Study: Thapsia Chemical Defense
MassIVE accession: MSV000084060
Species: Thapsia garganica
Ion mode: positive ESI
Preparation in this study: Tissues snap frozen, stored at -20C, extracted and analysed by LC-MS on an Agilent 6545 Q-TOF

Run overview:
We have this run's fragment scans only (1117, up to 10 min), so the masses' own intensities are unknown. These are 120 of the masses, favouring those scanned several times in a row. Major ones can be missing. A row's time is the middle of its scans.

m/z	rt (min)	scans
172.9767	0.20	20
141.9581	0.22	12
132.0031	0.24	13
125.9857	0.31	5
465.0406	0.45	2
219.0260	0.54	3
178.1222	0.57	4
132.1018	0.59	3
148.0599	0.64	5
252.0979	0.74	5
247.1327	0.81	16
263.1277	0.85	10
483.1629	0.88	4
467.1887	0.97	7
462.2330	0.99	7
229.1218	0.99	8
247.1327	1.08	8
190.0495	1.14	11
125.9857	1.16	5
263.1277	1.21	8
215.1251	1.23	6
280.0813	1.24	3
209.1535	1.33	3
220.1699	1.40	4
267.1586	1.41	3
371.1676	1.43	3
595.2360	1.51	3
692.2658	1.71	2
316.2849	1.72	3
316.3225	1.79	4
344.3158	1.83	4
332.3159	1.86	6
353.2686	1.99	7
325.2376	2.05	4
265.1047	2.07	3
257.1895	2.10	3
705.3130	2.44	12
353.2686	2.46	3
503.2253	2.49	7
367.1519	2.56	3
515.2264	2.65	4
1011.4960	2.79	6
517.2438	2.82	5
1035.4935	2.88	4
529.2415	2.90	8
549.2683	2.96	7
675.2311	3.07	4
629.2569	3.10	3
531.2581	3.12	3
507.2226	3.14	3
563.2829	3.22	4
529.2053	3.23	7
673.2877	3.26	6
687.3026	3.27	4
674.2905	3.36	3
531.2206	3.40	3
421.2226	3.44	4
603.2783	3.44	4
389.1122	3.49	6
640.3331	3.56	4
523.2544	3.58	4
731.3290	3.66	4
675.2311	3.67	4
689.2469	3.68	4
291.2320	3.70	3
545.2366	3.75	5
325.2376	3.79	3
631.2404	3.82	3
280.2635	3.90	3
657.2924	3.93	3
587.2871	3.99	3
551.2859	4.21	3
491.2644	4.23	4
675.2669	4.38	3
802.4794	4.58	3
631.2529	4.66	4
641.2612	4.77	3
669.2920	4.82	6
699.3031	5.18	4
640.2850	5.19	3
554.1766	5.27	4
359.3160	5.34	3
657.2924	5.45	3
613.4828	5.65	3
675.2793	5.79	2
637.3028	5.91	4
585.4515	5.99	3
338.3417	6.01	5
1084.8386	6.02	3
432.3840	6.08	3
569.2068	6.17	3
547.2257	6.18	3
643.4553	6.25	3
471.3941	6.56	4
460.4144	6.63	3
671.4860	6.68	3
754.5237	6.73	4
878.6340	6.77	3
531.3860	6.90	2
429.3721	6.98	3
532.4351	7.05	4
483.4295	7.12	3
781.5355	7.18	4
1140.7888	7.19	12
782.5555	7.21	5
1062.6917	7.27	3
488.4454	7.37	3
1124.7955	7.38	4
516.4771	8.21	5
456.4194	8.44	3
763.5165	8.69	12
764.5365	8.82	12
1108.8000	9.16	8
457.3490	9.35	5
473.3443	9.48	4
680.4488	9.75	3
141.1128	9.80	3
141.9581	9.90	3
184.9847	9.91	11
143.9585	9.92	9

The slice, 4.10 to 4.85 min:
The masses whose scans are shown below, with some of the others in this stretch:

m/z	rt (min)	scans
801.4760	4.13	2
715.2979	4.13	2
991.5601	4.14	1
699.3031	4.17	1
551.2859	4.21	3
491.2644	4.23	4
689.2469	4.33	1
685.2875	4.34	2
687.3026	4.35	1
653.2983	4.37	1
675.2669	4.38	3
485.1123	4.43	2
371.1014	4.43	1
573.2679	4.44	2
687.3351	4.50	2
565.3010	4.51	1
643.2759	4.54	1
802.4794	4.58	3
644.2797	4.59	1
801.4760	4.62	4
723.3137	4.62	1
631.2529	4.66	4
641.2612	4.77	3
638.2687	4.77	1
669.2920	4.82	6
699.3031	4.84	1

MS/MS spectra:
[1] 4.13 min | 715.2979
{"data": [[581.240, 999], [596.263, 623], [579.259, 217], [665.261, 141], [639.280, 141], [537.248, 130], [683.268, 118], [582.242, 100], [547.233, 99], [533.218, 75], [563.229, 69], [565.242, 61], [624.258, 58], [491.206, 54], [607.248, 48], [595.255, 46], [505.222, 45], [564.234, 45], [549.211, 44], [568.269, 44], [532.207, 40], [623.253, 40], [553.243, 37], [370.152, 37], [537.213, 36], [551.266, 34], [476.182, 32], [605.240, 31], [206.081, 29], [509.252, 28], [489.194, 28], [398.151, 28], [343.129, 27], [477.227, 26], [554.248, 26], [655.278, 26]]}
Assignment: Likely formula C38H42N4O10 ([M+H]+, ion C38H43N4O10+). Class: Tetrapyrroles and derivatives.
Chance of each structure for C38H42N4O10 [M+H]+:
  0.15 COC(=O)CCc1c(C)c2cc3nc(cc4nc(cc5[nH]c(cc1[nH]2)c(CCC(=O)OC)c5C)C(C)(CC(=O)OC)C4=O)C(C)(CC(=O)OC)C3=O
  0.05 COC(=O)CCc1c(CC(=O)OC)c2cc3nc(cc4nc(cc5[nH]c(cc1[nH]2)c(CCC(=O)OC)c5CC(=O)OC)C(C)(C)C4=O)C(C)(C)C3=O
  0.05 COC(=O)CCc1c(CC(=O)OC)c2cc3nc(cc4nc(cc5[nH]c(cc1[nH]2)c(CCC(=O)OC)c5CC(=O)OC)C(C)(C)C4=O)C(=O)C3(C)C
  0.75 other
Peaks:
  568.269 = C35H38NO6+
  596.263 = C36H38NO7+
  607.248 = C34H39O10+
  623.253 = C35H35N4O7+
  624.258 = C37H38NO8+
  639.280 = C36H39N4O7+
  665.261 = C37H37N4O8+
  683.268 = C37H39N4O9+

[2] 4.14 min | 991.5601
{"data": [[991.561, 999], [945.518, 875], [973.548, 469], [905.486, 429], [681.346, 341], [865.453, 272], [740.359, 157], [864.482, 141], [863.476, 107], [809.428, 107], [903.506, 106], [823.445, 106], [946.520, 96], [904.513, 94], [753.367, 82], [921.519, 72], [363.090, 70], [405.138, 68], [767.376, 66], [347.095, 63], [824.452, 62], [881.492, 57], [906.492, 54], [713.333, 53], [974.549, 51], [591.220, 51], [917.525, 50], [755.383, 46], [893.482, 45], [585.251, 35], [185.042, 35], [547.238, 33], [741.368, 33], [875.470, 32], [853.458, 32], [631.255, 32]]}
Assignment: Losses from the precursor: H2O to 973.548, C2H6O to 945.518.

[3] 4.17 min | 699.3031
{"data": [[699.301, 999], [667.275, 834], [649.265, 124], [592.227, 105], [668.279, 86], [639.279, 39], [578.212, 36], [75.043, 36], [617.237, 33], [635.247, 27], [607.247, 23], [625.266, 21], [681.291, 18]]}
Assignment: Likely formula C38H42N4O9 ([M+H]+, ion C38H43N4O9+). Class: Tetrapyrroles and derivatives. This scan alone may not settle the call.
Chance of each structure for C38H42N4O9 [M+H]+:
  0.09 COC(=O)CCC1=C(CC(=O)OC)c2cc3[nH]c(cc4nc(cc5[nH]c(cc1n2)c(CCC(=O)OC)c5CC(=O)OC)C(C)(C)C4=O)c(C)c3C
  0.05 COC(=O)CCC1=C(CC(=O)OC)c2cc3[nH]c(cc4nc(cc5[nH]c(cc1n2)c(CCC(=O)OC)c5CC(=O)OC)C(=O)C4(C)C)c(C)c3C
  0.86 other
Peaks:
  75.043 = C3H7O2+
  639.279 = C36H39N4O7+
  649.265 = C37H37N4O7+
  667.275 = C37H39N4O8+
  699.301 = precursor

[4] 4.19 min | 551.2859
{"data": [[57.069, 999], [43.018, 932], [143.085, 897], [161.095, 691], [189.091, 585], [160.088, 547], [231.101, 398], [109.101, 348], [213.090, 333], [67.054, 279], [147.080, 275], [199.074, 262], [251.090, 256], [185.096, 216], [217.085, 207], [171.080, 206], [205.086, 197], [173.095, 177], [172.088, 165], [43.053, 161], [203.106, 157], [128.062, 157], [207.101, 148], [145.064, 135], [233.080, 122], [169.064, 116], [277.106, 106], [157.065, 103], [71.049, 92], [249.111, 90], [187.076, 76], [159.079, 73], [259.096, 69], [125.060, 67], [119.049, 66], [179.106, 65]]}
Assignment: Best ion formula, uncertain: C29H43O10+.
Peaks:
  43.018 = C2H3O+
  43.053 = C3H7+
  57.069 = C4H9+
  67.054 = C5H7+
  71.049 = C4H7O+
  109.101 = C8H13+
  119.049 = C8H7O+
  125.060 = C7H9O2+
  128.062 = C10H8+•
  143.085 = C11H11+
  145.064 = C10H9O+
  147.080 = C10H11O+
  157.065 = C11H9O+
  159.079 = C11H11O+
  160.088 = C11H12O+•
  161.095 = C11H13O+
  169.064 = C12H9O+
  171.080 = C12H11O+
  172.088 = C12H12O+•
  173.095 = C12H13O+
  179.106 = C11H15O2+
  185.096 = C13H13O+
  187.076 = C12H11O2+
  189.091 = C12H13O2+
  199.074 = C13H11O2+
  203.106 = C13H15O2+
  205.086 = C12H13O3+
  207.101 = C12H15O3+
  213.090 = C14H13O2+
  217.085 = C13H13O3+
  231.101 = C14H15O3+
  233.080 = C13H13O4+
  249.111 = C14H17O4+
  251.090 = C13H15O5+
  259.096 = C15H15O4+
  277.106 = C15H17O5+

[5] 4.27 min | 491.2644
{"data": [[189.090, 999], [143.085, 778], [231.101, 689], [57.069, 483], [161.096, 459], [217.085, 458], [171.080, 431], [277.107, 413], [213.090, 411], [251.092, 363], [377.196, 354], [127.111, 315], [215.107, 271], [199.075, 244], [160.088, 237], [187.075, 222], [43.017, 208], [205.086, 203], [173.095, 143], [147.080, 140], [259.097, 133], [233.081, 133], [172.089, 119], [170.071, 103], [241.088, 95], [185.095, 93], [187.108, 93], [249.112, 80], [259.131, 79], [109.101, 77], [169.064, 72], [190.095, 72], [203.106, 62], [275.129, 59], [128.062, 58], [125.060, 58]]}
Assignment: Likely formula C27H38O8 ([M+H]+, ion C27H39O8+). This scan alone may not settle the call.
Peaks:
  43.017 = C2H3O+
  57.069 = C4H9+
  109.101 = C8H13+
  125.060 = C7H9O2+
  127.111 = C8H15O+
  143.085 = C11H11+
  147.080 = C10H11O+
  160.088 = C11H12O+•
  161.096 = C11H13O+
  169.064 = C12H9O+
  170.071 = C12H10O+•
  171.080 = C12H11O+
  172.089 = C12H12O+•
  173.095 = C12H13O+
  185.095 = C13H13O+
  187.075 = C12H11O2+
  189.090 = C12H13O2+
  199.075 = C13H11O2+
  203.106 = C13H15O2+
  205.086 = C12H13O3+
  213.090 = C14H13O2+
  215.107 = C14H15O2+
  217.085 = C13H13O3+
  231.101 = C14H15O3+
  233.081 = C13H13O4+
  249.112 = C14H17O4+
  251.092 = C13H15O5+
  259.097 = C15H15O4+
  259.131 = C16H19O3+
  277.107 = C15H17O5+
  377.196 = C21H29O6+

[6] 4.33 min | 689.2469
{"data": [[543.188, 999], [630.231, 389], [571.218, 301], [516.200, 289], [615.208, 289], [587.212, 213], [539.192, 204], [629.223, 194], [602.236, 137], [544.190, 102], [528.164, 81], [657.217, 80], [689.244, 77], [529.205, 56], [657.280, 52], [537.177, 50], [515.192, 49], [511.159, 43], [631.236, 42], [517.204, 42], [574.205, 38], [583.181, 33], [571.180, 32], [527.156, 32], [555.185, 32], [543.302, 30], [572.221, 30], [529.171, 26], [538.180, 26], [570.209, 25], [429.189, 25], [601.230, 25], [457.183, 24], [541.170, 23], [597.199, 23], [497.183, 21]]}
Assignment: Losses from the precursor: C2H4O2 to 629.223, C6H10O4 to 543.188. Ranked ion formulas (unconfirmed): C34H41O15+ 0.21.

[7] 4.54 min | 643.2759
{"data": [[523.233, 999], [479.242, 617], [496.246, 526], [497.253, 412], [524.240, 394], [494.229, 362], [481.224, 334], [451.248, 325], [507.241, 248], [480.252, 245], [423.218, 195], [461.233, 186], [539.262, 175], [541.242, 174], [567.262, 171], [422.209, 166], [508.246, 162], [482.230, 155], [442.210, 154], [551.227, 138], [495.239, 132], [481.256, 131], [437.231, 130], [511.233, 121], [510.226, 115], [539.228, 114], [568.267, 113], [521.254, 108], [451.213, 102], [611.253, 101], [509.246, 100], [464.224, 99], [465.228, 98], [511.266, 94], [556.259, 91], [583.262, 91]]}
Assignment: Best ion formula, uncertain: C35H39N4O8+. The call may need more than this one scan.
Peaks:
  422.209 = C29H28NO2+
  442.210 = C27H28N3O3+
  480.252 = C32H34NO3+
  496.246 = C32H34NO4+
  510.226 = C32H32NO5+
  511.233 = C30H31N4O4+
  539.228 = C31H31N4O5+
  541.242 = C31H33N4O5+
  551.227 = C32H31N4O5+
  567.262 = C33H35N4O5+

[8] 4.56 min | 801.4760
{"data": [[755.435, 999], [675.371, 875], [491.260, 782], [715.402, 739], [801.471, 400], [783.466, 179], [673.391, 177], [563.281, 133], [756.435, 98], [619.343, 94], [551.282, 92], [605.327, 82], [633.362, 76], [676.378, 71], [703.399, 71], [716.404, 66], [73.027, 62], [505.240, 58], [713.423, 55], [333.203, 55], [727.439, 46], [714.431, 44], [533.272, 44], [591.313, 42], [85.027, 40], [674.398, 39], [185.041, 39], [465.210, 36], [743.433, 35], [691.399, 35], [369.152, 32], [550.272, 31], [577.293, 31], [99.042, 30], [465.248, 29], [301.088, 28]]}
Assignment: Losses from the precursor: H2O to 783.466, C2H6O to 755.435. By mass alone: 73.027 C3H5O2+.

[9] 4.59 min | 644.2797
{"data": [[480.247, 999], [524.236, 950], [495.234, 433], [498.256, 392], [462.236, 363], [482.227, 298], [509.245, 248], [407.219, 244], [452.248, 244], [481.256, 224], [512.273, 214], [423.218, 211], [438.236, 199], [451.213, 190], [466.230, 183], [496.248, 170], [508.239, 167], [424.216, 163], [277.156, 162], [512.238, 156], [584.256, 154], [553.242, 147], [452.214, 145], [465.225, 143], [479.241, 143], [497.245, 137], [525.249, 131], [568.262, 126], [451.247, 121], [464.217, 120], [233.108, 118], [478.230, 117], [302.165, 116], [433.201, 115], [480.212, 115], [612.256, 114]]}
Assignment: Losses from the precursor: C2H4O2 to 584.256, C5H8O4 to 512.238, C6H10O5 to 482.227, C6H12O6 to 464.217.

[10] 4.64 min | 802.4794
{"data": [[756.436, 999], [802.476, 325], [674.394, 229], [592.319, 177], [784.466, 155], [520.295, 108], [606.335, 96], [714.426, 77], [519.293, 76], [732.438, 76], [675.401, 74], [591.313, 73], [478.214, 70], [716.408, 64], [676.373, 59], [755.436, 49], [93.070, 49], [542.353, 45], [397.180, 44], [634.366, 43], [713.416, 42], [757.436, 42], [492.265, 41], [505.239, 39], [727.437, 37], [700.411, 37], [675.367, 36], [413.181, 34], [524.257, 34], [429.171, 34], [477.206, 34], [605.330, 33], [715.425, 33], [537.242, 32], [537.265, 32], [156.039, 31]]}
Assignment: Losses from the precursor: H2O to 784.466, C2H6O to 756.436.

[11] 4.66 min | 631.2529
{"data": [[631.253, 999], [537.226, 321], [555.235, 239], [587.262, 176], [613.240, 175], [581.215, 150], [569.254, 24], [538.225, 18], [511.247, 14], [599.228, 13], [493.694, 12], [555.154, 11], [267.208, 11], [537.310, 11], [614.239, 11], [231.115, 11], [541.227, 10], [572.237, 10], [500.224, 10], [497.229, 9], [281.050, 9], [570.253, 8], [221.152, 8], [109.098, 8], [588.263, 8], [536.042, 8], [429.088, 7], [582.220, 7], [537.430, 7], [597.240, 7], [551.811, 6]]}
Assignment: Losses from the precursor: H2O to 613.240, CO2 to 587.262. Ranked ion formulas (unconfirmed): C28H43N2O12S+ 0.32; C24H43N2O17+ 0.22.

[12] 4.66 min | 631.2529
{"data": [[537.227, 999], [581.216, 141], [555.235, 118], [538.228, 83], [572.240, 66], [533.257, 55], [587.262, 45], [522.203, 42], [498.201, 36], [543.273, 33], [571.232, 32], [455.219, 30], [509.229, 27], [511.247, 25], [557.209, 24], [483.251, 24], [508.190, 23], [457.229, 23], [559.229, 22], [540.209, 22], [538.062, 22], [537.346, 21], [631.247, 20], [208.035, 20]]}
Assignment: Ranked ion formulas (unconfirmed): C24H43N2O17+ 0.09.

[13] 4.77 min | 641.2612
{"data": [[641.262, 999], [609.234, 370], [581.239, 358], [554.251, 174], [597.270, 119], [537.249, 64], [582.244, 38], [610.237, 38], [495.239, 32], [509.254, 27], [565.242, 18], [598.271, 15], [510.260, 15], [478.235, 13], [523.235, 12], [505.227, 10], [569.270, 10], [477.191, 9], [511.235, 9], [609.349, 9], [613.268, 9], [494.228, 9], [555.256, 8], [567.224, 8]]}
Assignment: Losses from the precursor: CH4O to 609.234, CO2 to 597.270, C2H4O2 to 581.239. Ranked ion formulas (unconfirmed): C34H41O12+ 0.26.

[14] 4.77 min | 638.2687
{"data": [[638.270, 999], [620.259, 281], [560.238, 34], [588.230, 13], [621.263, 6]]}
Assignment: Best ion formula, uncertain: C36H37N4O7+. What was isolated is the M+1 isotope of that ion.

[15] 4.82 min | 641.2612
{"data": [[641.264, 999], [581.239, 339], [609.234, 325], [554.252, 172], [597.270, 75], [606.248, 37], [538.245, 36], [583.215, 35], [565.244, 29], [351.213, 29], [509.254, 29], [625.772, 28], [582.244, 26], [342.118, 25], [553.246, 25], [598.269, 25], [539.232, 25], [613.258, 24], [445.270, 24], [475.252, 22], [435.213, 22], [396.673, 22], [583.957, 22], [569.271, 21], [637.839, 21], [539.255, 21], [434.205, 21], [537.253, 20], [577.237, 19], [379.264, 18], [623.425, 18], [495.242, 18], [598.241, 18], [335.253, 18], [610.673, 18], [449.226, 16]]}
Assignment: Losses from the precursor: CH4O to 609.234, CO2 to 597.270, C2H4O2 to 581.239.

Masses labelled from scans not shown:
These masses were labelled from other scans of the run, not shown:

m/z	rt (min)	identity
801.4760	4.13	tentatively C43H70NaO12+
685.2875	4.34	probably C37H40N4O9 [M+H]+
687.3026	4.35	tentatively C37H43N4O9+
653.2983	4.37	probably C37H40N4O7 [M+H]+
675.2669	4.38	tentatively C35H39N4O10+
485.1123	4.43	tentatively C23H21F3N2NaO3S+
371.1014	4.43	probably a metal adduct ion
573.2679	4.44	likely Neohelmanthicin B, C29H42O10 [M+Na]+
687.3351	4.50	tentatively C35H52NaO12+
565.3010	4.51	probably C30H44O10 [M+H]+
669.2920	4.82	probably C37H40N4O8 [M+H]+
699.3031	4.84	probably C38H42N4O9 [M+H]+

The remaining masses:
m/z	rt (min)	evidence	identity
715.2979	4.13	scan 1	probably C38H42N4O10 [M+H]+
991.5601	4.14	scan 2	unassigned
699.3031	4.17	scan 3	probably C38H42N4O9 [M+H]+
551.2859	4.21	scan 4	tentatively C29H43O10+
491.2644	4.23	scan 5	probably C27H38O8 [M+H]+
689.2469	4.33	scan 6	unassigned
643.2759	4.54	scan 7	tentatively C35H39N4O8+
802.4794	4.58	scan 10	unassigned
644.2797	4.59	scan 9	unassigned
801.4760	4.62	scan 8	unassigned
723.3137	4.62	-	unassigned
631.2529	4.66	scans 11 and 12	unassigned
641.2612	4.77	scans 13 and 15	unassigned
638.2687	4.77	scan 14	perhaps an isotope peak of C36H37N4O7+